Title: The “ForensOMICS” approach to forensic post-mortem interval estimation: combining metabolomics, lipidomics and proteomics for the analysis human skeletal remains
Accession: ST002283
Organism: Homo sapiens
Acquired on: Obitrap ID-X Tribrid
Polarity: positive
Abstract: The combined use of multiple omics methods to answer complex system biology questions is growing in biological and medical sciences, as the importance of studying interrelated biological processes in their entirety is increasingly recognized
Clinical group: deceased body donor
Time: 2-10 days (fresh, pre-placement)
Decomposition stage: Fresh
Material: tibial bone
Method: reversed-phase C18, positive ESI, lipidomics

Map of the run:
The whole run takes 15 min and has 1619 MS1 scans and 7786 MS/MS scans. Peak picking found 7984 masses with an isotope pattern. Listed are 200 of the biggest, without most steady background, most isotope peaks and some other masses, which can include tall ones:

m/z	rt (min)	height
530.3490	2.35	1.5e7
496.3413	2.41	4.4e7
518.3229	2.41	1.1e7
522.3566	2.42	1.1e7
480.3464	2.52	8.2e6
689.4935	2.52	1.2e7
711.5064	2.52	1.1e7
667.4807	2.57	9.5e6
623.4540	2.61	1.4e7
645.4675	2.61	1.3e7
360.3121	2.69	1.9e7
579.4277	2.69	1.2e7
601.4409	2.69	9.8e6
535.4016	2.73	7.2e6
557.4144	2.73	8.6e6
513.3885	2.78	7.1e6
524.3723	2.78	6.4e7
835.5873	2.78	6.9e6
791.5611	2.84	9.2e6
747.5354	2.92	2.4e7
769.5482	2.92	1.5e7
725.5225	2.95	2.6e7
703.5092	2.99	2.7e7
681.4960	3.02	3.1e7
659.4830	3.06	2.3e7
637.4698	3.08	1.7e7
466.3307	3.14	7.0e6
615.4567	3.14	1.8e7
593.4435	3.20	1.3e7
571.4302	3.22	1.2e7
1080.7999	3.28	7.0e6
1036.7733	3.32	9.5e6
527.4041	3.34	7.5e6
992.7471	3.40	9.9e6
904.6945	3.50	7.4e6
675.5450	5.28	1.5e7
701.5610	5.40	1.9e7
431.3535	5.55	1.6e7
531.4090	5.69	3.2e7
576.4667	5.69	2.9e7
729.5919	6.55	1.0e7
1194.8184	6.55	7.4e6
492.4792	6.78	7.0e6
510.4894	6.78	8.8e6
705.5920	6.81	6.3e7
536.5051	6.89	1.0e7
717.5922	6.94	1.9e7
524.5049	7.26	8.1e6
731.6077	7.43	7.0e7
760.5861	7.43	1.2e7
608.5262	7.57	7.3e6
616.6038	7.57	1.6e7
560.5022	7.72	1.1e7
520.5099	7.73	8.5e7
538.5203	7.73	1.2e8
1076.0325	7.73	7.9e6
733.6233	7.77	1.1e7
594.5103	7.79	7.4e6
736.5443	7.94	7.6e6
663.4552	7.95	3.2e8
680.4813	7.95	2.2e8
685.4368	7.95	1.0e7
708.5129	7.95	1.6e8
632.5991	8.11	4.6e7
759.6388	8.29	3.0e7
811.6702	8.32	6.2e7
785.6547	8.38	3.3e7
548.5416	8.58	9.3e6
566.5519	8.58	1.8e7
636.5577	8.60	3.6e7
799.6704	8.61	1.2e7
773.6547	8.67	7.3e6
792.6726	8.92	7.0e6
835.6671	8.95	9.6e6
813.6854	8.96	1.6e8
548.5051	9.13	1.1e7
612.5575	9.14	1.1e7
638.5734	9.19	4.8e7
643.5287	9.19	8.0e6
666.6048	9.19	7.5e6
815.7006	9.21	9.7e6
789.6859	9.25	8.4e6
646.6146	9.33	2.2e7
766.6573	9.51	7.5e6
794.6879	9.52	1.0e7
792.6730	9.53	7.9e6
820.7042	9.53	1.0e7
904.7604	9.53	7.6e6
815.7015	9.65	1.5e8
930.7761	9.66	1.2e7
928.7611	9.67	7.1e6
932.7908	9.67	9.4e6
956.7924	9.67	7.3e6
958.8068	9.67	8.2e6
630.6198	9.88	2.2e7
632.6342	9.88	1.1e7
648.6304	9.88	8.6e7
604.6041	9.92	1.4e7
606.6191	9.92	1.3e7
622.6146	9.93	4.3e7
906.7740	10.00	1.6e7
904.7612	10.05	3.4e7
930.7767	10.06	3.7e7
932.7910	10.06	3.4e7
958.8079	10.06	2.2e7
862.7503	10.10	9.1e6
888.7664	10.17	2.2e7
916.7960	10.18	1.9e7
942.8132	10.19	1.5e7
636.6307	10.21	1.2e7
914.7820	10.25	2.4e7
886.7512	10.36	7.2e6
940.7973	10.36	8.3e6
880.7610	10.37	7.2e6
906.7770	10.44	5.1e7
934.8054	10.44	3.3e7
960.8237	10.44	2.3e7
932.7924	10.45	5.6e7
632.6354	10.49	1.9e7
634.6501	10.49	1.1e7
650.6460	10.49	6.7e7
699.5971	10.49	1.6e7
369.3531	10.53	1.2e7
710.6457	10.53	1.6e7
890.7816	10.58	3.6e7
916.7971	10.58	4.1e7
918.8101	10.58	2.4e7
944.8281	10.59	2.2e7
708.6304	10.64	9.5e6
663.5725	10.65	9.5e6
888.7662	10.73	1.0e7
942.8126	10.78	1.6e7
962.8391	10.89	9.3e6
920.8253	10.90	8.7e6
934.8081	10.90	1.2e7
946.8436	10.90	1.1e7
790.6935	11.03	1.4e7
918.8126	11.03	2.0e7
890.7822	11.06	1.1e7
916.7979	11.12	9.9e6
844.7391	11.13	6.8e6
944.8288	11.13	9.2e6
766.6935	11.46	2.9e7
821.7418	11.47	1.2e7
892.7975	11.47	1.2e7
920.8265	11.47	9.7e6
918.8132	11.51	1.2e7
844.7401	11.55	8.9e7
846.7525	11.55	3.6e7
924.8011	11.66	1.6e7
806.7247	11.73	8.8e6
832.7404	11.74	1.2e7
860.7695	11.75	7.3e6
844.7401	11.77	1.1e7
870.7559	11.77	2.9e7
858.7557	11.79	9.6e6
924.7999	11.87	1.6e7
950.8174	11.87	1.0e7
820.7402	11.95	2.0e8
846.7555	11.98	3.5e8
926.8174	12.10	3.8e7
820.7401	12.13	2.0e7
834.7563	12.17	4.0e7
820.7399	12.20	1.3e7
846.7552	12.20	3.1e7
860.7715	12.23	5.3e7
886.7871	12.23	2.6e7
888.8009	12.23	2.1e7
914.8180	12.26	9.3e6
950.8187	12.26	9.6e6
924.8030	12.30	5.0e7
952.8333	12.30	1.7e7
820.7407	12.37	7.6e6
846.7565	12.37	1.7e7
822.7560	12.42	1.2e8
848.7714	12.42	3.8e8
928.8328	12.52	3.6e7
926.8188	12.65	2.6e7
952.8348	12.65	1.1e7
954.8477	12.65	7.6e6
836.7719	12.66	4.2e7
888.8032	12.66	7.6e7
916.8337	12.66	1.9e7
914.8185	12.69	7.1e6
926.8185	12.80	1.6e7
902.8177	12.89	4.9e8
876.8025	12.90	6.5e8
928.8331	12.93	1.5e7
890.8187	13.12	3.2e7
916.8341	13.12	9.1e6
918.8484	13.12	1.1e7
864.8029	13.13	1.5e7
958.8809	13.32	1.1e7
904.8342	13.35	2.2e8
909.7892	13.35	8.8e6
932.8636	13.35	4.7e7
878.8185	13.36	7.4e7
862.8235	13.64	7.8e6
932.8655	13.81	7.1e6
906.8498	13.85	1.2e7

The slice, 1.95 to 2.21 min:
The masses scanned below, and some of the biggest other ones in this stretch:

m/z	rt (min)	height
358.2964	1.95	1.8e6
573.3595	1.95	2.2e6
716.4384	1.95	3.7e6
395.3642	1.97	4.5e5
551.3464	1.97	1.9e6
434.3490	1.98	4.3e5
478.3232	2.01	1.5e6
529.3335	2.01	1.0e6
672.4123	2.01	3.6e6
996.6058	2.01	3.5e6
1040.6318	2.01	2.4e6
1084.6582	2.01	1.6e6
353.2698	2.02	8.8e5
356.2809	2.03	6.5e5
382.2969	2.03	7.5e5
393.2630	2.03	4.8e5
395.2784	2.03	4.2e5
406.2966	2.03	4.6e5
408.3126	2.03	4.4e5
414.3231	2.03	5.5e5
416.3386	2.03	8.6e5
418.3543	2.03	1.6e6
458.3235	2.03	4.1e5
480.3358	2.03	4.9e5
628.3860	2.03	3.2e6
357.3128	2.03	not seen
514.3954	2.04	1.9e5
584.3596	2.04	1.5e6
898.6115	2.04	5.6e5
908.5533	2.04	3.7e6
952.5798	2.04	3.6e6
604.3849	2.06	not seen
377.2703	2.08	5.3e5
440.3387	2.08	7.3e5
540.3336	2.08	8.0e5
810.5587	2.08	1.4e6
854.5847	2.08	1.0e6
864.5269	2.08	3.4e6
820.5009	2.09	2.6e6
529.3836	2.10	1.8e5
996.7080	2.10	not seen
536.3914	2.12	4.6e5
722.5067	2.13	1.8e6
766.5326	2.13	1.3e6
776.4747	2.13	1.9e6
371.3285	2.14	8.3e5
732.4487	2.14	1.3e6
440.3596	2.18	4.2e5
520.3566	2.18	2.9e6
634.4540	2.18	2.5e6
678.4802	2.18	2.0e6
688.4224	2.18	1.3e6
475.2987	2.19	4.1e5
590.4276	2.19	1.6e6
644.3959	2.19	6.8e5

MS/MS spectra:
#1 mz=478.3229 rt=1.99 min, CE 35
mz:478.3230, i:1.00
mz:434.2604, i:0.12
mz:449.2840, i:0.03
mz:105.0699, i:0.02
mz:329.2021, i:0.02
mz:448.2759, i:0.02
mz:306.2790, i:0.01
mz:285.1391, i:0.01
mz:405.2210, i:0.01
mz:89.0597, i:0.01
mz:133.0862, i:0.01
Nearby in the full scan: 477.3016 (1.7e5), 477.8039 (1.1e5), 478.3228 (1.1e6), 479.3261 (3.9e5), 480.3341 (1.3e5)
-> Likely formula C33H39N3 ([M+H]+, ion C33H40N3+). (p = 0.90). Likely class: Benzene and substituted derivatives.
Ranked candidates:
- CCN=C1C=CC(=C(c2ccc(N(CC)CC)cc2)c2ccc(N(CC)CC)cc2)c2ccccc21 as [M+H]+ 0.46
- cascade blue, CCNc1cc(C(=C2C=CC(=[N+](CC)CC)C=C2)c2ccc(N(CC)CC)cc2)cc2ccccc12 as [M]+ 0.15
- CCN(CC)c1ccc(C(c2ccc(N(CC)CC)cc2)c2ccc(N3CC3)c3ccccc23)cc1 as [M+H]+ 0.05
- other 0.34
Assigned peaks:
- m/z 105.0699 C8H9+
- m/z 285.1391 C20H17N2+
- m/z 329.2021 C23H25N2+
- m/z 434.2604 C30H32N3+ loss of C3H8
- m/z 448.2759 C31H34N3+ loss of C2H6
- m/z 449.2840 C31H35N3+•
- m/z 478.3230 C33H40N3+ (precursor)

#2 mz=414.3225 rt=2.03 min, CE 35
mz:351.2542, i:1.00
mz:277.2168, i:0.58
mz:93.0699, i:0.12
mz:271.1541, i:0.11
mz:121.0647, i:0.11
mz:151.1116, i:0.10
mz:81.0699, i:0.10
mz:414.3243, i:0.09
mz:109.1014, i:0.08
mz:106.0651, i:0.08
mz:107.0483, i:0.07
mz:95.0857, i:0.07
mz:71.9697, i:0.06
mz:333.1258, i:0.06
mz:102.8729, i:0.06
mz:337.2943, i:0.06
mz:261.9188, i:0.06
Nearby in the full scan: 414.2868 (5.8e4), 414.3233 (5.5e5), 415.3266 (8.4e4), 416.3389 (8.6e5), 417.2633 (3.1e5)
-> Ion formula probably C23H44NO5+. (p = 0.55).
Assigned peaks:
- m/z 81.0699 C6H9+
- m/z 93.0699 C7H9+
- m/z 95.0857 C7H11+
- m/z 107.0483 C7H7O+
- m/z 109.1014 C8H13+
- m/z 121.0647 C8H9O+
- m/z 151.1116 C10H15O+
- m/z 271.1541 C14H23O5+
- m/z 351.2542 C21H35O4+
- m/z 414.3243 C23H44NO5+ (precursor)

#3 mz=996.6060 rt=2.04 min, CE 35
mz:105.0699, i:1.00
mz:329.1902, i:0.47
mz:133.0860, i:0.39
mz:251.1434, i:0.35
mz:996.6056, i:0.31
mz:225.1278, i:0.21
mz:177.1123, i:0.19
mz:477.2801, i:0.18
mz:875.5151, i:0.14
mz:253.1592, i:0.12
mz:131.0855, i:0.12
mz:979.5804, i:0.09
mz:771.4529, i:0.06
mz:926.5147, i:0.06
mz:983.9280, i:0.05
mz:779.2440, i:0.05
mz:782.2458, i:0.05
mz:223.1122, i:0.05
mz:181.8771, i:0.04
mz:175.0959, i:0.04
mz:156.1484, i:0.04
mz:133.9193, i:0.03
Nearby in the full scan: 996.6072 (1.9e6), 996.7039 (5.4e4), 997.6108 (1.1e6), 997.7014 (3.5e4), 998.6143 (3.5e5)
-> By mass alone: 131.0855 C10H11+, 105.0699 C8H9+. No formula scored well. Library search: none.

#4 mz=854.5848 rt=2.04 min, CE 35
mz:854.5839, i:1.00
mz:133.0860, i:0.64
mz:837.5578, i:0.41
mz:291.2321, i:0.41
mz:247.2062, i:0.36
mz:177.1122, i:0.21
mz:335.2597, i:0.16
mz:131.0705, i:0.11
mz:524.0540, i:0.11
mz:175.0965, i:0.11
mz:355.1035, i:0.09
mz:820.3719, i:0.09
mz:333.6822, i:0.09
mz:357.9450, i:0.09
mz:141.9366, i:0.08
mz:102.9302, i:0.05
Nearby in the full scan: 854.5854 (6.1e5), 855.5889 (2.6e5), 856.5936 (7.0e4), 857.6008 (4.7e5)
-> Composition C43H84NO15+; not identified further. (p = 0.91).
Assigned peaks:
- m/z 131.0705 C6H11O3+
- m/z 175.0965 C8H15O4+
- m/z 177.1122 C8H17O4+
- m/z 247.2062 C17H27O+
- m/z 291.2321 C19H31O2+
- m/z 335.2597 C24H33N+•
- m/z 355.1035 C16H19O9+
- m/z 837.5578 C43H81O15+ loss of NH3
- m/z 854.5839 C43H84NO15+ (precursor)

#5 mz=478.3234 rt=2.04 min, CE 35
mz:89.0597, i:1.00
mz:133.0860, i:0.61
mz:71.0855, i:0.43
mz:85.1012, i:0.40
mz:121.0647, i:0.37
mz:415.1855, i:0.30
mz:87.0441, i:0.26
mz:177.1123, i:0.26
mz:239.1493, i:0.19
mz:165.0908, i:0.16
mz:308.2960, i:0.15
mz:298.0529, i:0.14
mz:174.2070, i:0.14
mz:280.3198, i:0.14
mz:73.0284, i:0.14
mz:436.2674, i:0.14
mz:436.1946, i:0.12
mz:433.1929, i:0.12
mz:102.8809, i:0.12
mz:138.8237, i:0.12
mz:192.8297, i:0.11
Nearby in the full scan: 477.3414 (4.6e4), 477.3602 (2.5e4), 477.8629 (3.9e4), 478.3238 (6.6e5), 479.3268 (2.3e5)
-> Composition C33H40N3+; not identified further. This scan alone may not settle the call. Some main peaks are unassigned, so the spectrum may be mixed.

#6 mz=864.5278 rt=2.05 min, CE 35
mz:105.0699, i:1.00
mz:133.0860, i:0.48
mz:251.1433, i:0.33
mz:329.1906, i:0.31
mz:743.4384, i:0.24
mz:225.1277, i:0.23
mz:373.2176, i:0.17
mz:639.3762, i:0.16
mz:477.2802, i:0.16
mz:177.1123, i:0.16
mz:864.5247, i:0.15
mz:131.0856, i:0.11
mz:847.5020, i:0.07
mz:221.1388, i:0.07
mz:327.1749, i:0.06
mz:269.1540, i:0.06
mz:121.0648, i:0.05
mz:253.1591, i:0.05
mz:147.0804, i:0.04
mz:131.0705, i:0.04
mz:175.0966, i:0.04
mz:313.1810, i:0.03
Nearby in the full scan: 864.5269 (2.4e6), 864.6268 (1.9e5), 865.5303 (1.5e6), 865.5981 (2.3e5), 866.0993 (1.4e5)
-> By mass alone: 131.0856 C10H11+, 105.0699 C8H9+. No formula scored well. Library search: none.

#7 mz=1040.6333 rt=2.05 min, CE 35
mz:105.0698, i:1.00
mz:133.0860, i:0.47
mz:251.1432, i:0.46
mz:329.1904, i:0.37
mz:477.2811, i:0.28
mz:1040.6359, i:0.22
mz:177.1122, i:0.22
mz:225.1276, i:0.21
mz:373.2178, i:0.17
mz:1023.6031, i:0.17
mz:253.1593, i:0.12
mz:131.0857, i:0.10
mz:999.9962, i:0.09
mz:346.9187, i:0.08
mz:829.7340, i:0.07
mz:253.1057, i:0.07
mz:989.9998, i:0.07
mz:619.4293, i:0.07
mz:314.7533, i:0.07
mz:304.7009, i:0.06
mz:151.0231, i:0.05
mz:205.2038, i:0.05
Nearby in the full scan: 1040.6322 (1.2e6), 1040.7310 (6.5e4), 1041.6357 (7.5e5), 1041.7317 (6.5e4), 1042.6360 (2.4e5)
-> Mass differences fit NH3 to 1023.6031. By mass alone: 131.0857 C10H11+, 105.0698 C8H9+. No formula scored well. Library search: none.

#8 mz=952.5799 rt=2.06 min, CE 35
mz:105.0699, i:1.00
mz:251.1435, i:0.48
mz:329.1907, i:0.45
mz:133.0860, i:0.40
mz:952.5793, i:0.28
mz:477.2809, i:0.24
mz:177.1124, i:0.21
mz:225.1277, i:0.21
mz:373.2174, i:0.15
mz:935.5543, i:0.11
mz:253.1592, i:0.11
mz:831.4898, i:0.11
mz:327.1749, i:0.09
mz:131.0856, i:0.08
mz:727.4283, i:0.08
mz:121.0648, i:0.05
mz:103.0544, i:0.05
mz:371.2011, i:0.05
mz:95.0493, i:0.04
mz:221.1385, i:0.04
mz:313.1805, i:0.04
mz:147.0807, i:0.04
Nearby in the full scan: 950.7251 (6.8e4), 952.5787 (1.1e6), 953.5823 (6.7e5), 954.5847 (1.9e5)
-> Mass differences fit NH3 to 935.5543. By mass alone: 131.0856 C10H11+, 121.0648 C8H9O+, 105.0699 C8H9+. No formula scored well. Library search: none.

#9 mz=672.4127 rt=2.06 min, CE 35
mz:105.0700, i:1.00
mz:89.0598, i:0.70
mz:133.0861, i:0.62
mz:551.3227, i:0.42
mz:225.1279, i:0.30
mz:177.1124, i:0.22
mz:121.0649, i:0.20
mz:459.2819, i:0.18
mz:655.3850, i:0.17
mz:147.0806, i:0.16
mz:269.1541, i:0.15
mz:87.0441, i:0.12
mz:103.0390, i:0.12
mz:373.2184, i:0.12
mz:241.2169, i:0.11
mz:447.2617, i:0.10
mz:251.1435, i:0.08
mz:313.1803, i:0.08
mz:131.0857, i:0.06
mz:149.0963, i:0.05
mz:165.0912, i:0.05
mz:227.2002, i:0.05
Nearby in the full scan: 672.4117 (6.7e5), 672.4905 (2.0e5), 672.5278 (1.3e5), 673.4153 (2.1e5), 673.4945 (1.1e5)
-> Ion formula probably C38H58NO9+. This scan alone may not settle the call. (p = 0.73).
Ranked candidates for C38H54O9 [M+NH4]+:
- CC(OCCOCCOCCOCCOCCOCCOCCOCCOc1ccc(C(C)c2ccccc2)cc1)c1ccccc1 (in silico) 0.10
- other 0.90
Assigned peaks:
- m/z 87.0441 C4H7O2+
- m/z 103.0390 C4H7O3+
- m/z 105.0700 C8H9+
- m/z 121.0649 C8H9O+
- m/z 131.0857 C10H11+
- m/z 147.0806 C10H11O+
- m/z 149.0963 C10H13O+
- m/z 165.0912 C10H13O2+
- m/z 225.1279 C16H17O+
- m/z 227.2002 C14H27O2+
- m/z 241.2169 C15H29O2+
- m/z 251.1435 C18H19O+
- m/z 269.1541 C18H21O2+
- m/z 313.1803 C20H25O3+
- m/z 459.2819 C23H41NO8+•
- m/z 551.3227 C30H47O9+
- m/z 655.3850 C38H55O9+ loss of NH3

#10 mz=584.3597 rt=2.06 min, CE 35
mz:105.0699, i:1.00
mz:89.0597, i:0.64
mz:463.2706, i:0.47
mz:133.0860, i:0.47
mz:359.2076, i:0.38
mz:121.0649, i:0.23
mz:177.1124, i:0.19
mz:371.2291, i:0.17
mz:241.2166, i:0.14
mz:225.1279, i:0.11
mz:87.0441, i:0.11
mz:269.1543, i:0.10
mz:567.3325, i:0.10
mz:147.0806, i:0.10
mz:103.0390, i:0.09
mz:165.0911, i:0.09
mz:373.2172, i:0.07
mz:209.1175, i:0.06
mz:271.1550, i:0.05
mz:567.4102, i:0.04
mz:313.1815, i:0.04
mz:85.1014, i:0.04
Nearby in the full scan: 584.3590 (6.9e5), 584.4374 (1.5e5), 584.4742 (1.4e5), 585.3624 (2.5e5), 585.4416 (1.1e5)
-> Precursor ion composition C34H50NO7+; no structure assigned.
Assigned peaks:
- m/z 87.0441 C4H7O2+
- m/z 103.0390 C4H7O3+
- m/z 105.0699 C8H9+
- m/z 121.0649 C8H9O+
- m/z 147.0806 C10H11O+
- m/z 165.0911 C10H13O2+
- m/z 209.1175 C12H17O3+
- m/z 225.1279 C16H17O+
- m/z 241.2166 C15H29O2+
- m/z 269.1543 C18H21O2+
- m/z 271.1550 C14H23O5+
- m/z 359.2076 C18H31O7+
- m/z 371.2291 C19H33NO6+•
- m/z 463.2706 C26H39O7+
- m/z 567.3325 C34H47O7+ loss of NH3

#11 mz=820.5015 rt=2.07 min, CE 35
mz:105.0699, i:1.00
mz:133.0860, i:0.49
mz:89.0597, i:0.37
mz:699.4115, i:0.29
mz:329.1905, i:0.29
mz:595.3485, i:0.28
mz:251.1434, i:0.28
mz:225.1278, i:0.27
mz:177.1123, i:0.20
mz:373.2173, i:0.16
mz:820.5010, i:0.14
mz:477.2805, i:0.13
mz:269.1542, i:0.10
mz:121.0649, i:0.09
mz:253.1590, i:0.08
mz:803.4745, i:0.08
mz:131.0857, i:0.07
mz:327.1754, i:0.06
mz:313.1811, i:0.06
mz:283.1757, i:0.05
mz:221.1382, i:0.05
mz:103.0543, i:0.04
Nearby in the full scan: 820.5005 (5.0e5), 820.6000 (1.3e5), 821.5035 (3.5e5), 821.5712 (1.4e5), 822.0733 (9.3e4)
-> By mass alone: 131.0857 C10H11+, 121.0649 C8H9O+, 105.0699 C8H9+, 89.0597 C4H9O2+. Often a marker: 89.0597 (polyethylene glycol unit); isomers are possible. No formula scored well. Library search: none.

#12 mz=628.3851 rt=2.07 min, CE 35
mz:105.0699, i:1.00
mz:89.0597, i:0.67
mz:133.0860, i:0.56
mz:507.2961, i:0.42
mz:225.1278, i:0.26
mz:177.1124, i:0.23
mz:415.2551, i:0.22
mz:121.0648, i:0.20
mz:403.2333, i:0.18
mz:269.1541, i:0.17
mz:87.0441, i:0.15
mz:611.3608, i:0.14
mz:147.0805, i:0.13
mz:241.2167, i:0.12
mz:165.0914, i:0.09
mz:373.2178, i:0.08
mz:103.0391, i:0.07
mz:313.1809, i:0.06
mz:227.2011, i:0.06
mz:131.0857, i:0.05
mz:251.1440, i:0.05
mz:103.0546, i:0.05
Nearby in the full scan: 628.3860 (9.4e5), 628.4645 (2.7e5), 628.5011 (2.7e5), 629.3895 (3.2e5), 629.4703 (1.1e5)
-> Ion formula probably C36H54NO8+. (p = 0.78).
Assigned peaks:
- m/z 87.0441 C4H7O2+
- m/z 103.0391 C4H7O3+
- m/z 103.0546 C8H7+
- m/z 105.0699 C8H9+
- m/z 121.0648 C8H9O+
- m/z 131.0857 C10H11+
- m/z 147.0805 C10H11O+
- m/z 165.0914 C10H13O2+
- m/z 225.1278 C16H17O+
- m/z 227.2011 C14H27O2+
- m/z 241.2167 C15H29O2+
- m/z 251.1440 C18H19O+
- m/z 269.1541 C18H21O2+
- m/z 313.1809 C20H25O3+
- m/z 403.2333 C20H35O8+
- m/z 415.2551 C21H37NO7+•
- m/z 507.2961 C28H43O8+

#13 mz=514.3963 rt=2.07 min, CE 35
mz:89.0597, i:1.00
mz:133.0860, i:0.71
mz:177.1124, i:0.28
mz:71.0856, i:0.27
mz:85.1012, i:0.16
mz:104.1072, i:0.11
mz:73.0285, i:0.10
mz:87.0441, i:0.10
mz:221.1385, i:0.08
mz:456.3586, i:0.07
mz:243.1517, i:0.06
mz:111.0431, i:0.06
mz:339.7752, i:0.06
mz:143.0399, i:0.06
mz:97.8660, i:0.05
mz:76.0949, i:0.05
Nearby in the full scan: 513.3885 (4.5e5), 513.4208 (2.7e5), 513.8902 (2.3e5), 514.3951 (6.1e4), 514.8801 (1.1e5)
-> Tentatively CCCCCCCCCOCCOCCOCCOCCOCCOCCOCCOCCO (C25H52O9, [M+NH4]+). This scan alone may not settle the call. (p = 0.58) The spectrum may be mixed.
Ranked candidates for C25H52O9 [M+NH4]+:
- CCCCCCCCCOCCOCCOCCOCCOCCOCCOCCOCCO 0.58
- other 0.42
Assigned peaks:
- m/z 71.0856 C5H11+
- m/z 73.0285 C3H5O2+
- m/z 85.1012 C6H13+
- m/z 87.0441 C4H7O2+
- m/z 89.0597 C4H9O2+
- m/z 177.1124 C8H17O4+
- m/z 221.1385 C10H21O5+

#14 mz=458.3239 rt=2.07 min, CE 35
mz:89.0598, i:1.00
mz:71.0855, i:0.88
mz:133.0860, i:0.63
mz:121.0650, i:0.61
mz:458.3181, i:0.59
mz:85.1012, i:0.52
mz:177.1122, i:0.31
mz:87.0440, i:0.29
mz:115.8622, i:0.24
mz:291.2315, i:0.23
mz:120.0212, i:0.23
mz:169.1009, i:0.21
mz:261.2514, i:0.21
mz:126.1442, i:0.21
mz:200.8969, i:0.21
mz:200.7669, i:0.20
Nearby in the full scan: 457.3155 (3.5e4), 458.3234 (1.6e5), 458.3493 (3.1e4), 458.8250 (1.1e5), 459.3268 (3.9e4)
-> By mass alone: 169.1009 C13H13+, 121.0650 C8H9O+, 89.0598 C4H9O2+, 87.0440 C4H7O2+, 85.1012 C6H13+, 71.0855 C5H11+. Often a marker: 89.0598 (polyethylene glycol unit); isomers are possible. No formula scored well. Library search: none.

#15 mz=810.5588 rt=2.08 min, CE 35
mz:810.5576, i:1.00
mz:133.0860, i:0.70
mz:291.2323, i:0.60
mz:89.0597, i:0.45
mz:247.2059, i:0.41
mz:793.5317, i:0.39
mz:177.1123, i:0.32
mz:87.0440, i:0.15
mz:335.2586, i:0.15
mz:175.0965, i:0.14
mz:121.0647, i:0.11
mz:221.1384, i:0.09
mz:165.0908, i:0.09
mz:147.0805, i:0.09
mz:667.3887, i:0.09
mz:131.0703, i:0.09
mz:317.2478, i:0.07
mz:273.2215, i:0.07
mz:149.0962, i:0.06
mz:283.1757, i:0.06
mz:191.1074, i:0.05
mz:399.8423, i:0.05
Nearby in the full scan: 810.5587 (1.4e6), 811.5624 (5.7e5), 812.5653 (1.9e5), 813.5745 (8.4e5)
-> Ion formula probably C41H80NO14+. This scan alone may not settle the call. (p = 0.70).
Ranked candidates for C41H76O14 [M+NH4]+:
- CCCCCCCCCc1ccc(OCCOCCOCCOCCOCCOCCOCCOCCOCCOCCOCCOCCOCCO)cc1 0.31
- other 0.69
Assigned peaks:
- m/z 87.0440 C4H7O2+
- m/z 89.0597 C4H9O2+
- m/z 121.0647 C8H9O+
- m/z 131.0703 C6H11O3+
- m/z 147.0805 C10H11O+
- m/z 149.0962 C10H13O+
- m/z 165.0908 C10H13O2+
- m/z 175.0965 C8H15O4+
- m/z 177.1123 C8H17O4+
- m/z 191.1074 C12H15O2+
- m/z 221.1384 C10H21O5+
- m/z 247.2059 C17H27O+
- m/z 273.2215 C19H29O+
- m/z 283.1757 C12H27O7+
- m/z 291.2323 C19H31O2+
- m/z 317.2478 C21H33O2+
- m/z 335.2586 C21H35O3+
- m/z 667.3887 C32H59O14+
- m/z 793.5317 C41H77O14+ loss of NH3
- m/z 810.5576 C41H80NO14+ (precursor)

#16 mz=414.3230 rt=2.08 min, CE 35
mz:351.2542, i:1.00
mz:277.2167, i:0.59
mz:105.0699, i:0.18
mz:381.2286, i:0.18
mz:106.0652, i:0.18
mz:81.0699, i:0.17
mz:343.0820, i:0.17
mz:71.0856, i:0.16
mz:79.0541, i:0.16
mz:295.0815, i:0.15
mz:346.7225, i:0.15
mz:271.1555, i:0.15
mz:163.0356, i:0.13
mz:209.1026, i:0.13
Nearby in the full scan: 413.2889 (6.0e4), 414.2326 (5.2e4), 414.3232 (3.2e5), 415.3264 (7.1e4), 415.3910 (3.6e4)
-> Ion formula probably C23H44NO5+. This scan alone may not settle the call. (p = 0.82).
Assigned peaks:
- m/z 71.0856 C5H11+
- m/z 79.0541 C6H7+
- m/z 81.0699 C6H9+
- m/z 105.0699 C8H9+
- m/z 106.0652 C7H8N+
- m/z 351.2542 C21H35O4+

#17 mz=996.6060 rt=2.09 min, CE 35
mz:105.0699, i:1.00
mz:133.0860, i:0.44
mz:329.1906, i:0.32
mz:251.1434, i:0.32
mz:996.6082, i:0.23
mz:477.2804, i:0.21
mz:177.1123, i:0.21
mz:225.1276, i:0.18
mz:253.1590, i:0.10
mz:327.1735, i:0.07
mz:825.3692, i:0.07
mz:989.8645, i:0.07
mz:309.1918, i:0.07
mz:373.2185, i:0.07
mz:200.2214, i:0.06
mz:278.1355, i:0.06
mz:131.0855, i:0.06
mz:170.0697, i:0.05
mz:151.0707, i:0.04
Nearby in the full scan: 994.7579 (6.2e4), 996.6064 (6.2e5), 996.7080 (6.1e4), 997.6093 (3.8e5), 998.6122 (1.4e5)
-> By mass alone: 131.0855 C10H11+, 105.0699 C8H9+. No formula scored well. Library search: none.

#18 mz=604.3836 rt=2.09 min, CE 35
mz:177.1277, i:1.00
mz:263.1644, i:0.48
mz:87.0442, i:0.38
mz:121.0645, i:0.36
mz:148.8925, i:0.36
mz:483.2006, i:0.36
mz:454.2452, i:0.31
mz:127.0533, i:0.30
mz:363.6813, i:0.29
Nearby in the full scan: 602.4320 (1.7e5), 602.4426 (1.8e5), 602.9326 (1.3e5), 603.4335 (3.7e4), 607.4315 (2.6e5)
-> Ion formula probably C34H54NO8+. (p = 0.79). Likely class: Benzene and substituted derivatives. This scan alone may not settle the call.
Assigned peaks:
- m/z 87.0442 C4H7O2+
- m/z 121.0645 C8H9O+
- m/z 127.0533 C10H7+
- m/z 177.1277 C12H17O+
- m/z 263.1644 C16H23O3+
- m/z 454.2452 C23H36NO8+

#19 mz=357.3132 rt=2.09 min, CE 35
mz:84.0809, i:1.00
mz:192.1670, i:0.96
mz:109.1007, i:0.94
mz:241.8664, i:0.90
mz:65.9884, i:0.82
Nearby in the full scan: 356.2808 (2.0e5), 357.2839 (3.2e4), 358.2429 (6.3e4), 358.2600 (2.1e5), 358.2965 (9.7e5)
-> Ion formula probably C20H41N2O3+. This scan alone may not settle the call.

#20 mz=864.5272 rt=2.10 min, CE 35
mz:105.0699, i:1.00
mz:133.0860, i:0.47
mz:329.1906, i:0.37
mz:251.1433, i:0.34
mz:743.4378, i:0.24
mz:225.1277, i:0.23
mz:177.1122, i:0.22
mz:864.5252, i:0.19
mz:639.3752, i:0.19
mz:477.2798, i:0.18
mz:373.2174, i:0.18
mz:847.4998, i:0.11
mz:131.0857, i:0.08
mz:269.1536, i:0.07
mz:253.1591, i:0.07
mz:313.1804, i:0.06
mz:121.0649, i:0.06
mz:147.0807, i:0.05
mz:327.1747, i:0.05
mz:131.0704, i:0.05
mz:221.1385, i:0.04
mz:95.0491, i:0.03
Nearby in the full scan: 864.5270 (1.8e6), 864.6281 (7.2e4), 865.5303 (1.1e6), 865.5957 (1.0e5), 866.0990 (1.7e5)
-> Mass differences fit NH3 to 847.4998. By mass alone: 131.0857 C10H11+, 121.0649 C8H9O+, 105.0699 C8H9+. No formula scored well. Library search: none.

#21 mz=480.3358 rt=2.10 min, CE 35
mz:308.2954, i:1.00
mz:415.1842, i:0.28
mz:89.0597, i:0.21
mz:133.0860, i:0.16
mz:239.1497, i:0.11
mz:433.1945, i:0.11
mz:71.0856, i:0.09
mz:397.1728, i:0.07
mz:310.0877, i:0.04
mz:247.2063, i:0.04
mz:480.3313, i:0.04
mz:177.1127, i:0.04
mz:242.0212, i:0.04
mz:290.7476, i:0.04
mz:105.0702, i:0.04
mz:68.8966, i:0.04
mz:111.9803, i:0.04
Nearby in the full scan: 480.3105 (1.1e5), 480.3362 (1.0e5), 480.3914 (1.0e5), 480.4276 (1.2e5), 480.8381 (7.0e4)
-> By mass alone: 89.0597 C4H9O2+, 71.0856 C5H11+. Often a marker: 89.0597 (polyethylene glycol unit); isomers are possible. Formula candidates: C24H50NO6S+, score 0.35. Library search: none. The spectrum may be mixed.

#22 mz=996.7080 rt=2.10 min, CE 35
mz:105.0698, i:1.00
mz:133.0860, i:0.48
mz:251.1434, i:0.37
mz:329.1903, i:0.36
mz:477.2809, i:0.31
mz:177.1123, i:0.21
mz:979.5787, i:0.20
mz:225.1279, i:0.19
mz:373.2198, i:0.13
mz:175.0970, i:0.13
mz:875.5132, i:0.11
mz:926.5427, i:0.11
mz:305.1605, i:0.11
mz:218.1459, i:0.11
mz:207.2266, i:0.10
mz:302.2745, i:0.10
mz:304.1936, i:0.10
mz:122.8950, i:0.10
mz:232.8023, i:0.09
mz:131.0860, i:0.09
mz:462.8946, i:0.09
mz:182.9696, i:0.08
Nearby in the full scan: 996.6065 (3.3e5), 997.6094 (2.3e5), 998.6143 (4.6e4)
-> By mass alone: 131.0860 C10H11+, 105.0698 C8H9+. No formula scored well. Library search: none.

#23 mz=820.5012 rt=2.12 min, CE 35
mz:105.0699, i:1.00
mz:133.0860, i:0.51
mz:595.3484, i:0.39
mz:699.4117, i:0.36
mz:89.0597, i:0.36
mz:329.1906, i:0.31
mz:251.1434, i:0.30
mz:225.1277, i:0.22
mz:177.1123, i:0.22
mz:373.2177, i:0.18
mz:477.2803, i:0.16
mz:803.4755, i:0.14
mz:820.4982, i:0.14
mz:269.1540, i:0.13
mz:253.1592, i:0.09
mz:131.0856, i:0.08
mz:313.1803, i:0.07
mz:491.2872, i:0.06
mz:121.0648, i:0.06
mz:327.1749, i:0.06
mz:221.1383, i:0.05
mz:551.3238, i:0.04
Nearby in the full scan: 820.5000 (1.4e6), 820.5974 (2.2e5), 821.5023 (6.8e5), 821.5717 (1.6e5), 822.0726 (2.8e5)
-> Mass differences fit NH3 to 803.4755. By mass alone: 131.0856 C10H11+, 121.0648 C8H9O+, 105.0699 C8H9+, 89.0597 C4H9O2+. Often a marker: 89.0597 (polyethylene glycol unit); isomers are possible. No formula scored well. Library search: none.

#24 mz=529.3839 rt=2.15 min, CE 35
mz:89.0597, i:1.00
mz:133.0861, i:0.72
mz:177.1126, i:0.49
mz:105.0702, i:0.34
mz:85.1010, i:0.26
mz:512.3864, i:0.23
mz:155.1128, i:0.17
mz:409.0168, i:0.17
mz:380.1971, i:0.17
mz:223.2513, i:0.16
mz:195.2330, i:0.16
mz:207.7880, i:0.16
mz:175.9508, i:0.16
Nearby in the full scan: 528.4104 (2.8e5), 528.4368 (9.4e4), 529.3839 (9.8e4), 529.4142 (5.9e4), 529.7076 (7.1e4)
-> By mass alone: 105.0702 C8H9+, 89.0597 C4H9O2+, 85.1010 C6H13+. Often a marker: 89.0597 (polyethylene glycol unit); isomers are possible. No formula scored well. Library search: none. The spectrum may be mixed.

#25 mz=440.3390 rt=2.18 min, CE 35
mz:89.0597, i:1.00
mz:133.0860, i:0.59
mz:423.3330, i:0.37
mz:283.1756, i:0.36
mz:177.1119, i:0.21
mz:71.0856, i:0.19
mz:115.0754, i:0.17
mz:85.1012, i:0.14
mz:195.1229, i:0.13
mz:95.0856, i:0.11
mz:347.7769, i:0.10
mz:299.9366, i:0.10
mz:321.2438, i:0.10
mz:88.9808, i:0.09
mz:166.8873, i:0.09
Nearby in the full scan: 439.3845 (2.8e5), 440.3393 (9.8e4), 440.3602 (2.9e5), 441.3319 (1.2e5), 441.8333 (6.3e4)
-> By mass alone: 115.0754 C6H11O2+, 95.0856 C7H11+, 89.0597 C4H9O2+, 85.1012 C6H13+, 71.0856 C5H11+. Often a marker: 89.0597 (polyethylene glycol unit); isomers are possible. No formula scored well. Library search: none. The spectrum may be mixed.

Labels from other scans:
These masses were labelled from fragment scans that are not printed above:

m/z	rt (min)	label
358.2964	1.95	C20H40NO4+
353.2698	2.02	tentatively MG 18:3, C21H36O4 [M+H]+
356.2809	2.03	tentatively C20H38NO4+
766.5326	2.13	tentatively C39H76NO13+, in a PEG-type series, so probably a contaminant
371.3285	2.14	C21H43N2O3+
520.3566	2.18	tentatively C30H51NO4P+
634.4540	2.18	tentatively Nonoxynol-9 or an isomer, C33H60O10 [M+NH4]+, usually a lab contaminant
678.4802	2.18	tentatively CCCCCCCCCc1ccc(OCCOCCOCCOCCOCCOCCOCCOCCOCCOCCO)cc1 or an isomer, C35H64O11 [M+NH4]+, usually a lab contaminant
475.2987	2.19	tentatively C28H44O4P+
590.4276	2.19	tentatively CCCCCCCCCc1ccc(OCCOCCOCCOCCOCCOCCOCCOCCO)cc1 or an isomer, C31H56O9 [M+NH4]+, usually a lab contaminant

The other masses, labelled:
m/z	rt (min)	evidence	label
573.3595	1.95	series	likely a PEG-type polymer or detergent, in a series 44.026 Da apart in neutral mass
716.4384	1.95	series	likely a PEG-type polymer or detergent, in a series 44.026 Da apart in neutral mass
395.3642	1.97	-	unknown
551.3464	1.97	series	likely a PEG-type polymer or detergent, in a series 44.026 Da apart in neutral mass
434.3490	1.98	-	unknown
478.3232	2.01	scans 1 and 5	probably C33H39N3 [M+H]+
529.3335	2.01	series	likely a PEG-type polymer or detergent, in a series 44.026 Da apart in neutral mass
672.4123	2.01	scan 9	tentatively C38H58NO9+, in a PEG-type series, so probably a contaminant
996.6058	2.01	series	likely a PEG-type polymer or detergent, in a series 44.026 Da apart in neutral mass
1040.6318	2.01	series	likely a PEG-type polymer or detergent, in a series 44.026 Da apart in neutral mass
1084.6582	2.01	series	likely a PEG-type polymer or detergent, in a series 44.026 Da apart in neutral mass
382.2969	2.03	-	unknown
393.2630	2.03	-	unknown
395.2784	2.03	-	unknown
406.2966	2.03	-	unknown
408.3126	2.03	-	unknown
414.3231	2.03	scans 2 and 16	tentatively C23H44NO5+
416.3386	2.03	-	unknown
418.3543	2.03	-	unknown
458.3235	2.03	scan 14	unknown
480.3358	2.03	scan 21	unknown
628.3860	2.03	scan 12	tentatively C36H54NO8+, in a PEG-type series, so probably a contaminant
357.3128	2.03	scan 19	tentatively C20H41N2O3+ (not in the survey scan, so doubtful)
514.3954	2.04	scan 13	tentatively CCCCCCCCCOCCOCCOCCOCCOCCOCCOCCOCCO, C25H52O9 [M+NH4]+ (the spectrum may be mixed), usually a lab contaminant
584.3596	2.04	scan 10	C34H50NO7+, in a PEG-type series, so probably a contaminant
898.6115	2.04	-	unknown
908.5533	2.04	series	likely a PEG-type polymer or detergent, in a series 44.026 Da apart in neutral mass
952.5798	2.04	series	likely a PEG-type polymer or detergent, in a series 44.026 Da apart in neutral mass
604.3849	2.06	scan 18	tentatively C34H54NO8+ (not in the survey scan, so doubtful)
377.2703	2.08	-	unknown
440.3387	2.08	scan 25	unknown
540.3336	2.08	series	likely a PEG-type polymer or detergent, in a series 44.026 Da apart in neutral mass
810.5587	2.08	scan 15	tentatively C41H80NO14+, in a PEG-type series, so probably a contaminant
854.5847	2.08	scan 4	C43H84NO15+, in a PEG-type series, so probably a contaminant
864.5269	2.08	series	likely a PEG-type polymer or detergent, in a series 44.026 Da apart in neutral mass
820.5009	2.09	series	likely a PEG-type polymer or detergent, in a series 44.026 Da apart in neutral mass
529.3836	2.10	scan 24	unknown
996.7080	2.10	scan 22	unknown
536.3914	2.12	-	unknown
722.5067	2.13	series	likely a PEG-type polymer or detergent, in a series 44.026 Da apart in neutral mass
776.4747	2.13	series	likely a PEG-type polymer or detergent, in a series 44.026 Da apart in neutral mass
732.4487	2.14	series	likely a PEG-type polymer or detergent, in a series 44.026 Da apart in neutral mass
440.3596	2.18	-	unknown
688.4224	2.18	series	likely a PEG-type polymer or detergent, in a series 44.026 Da apart in neutral mass
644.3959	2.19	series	likely a PEG-type polymer or detergent, in a series 44.026 Da apart in neutral mass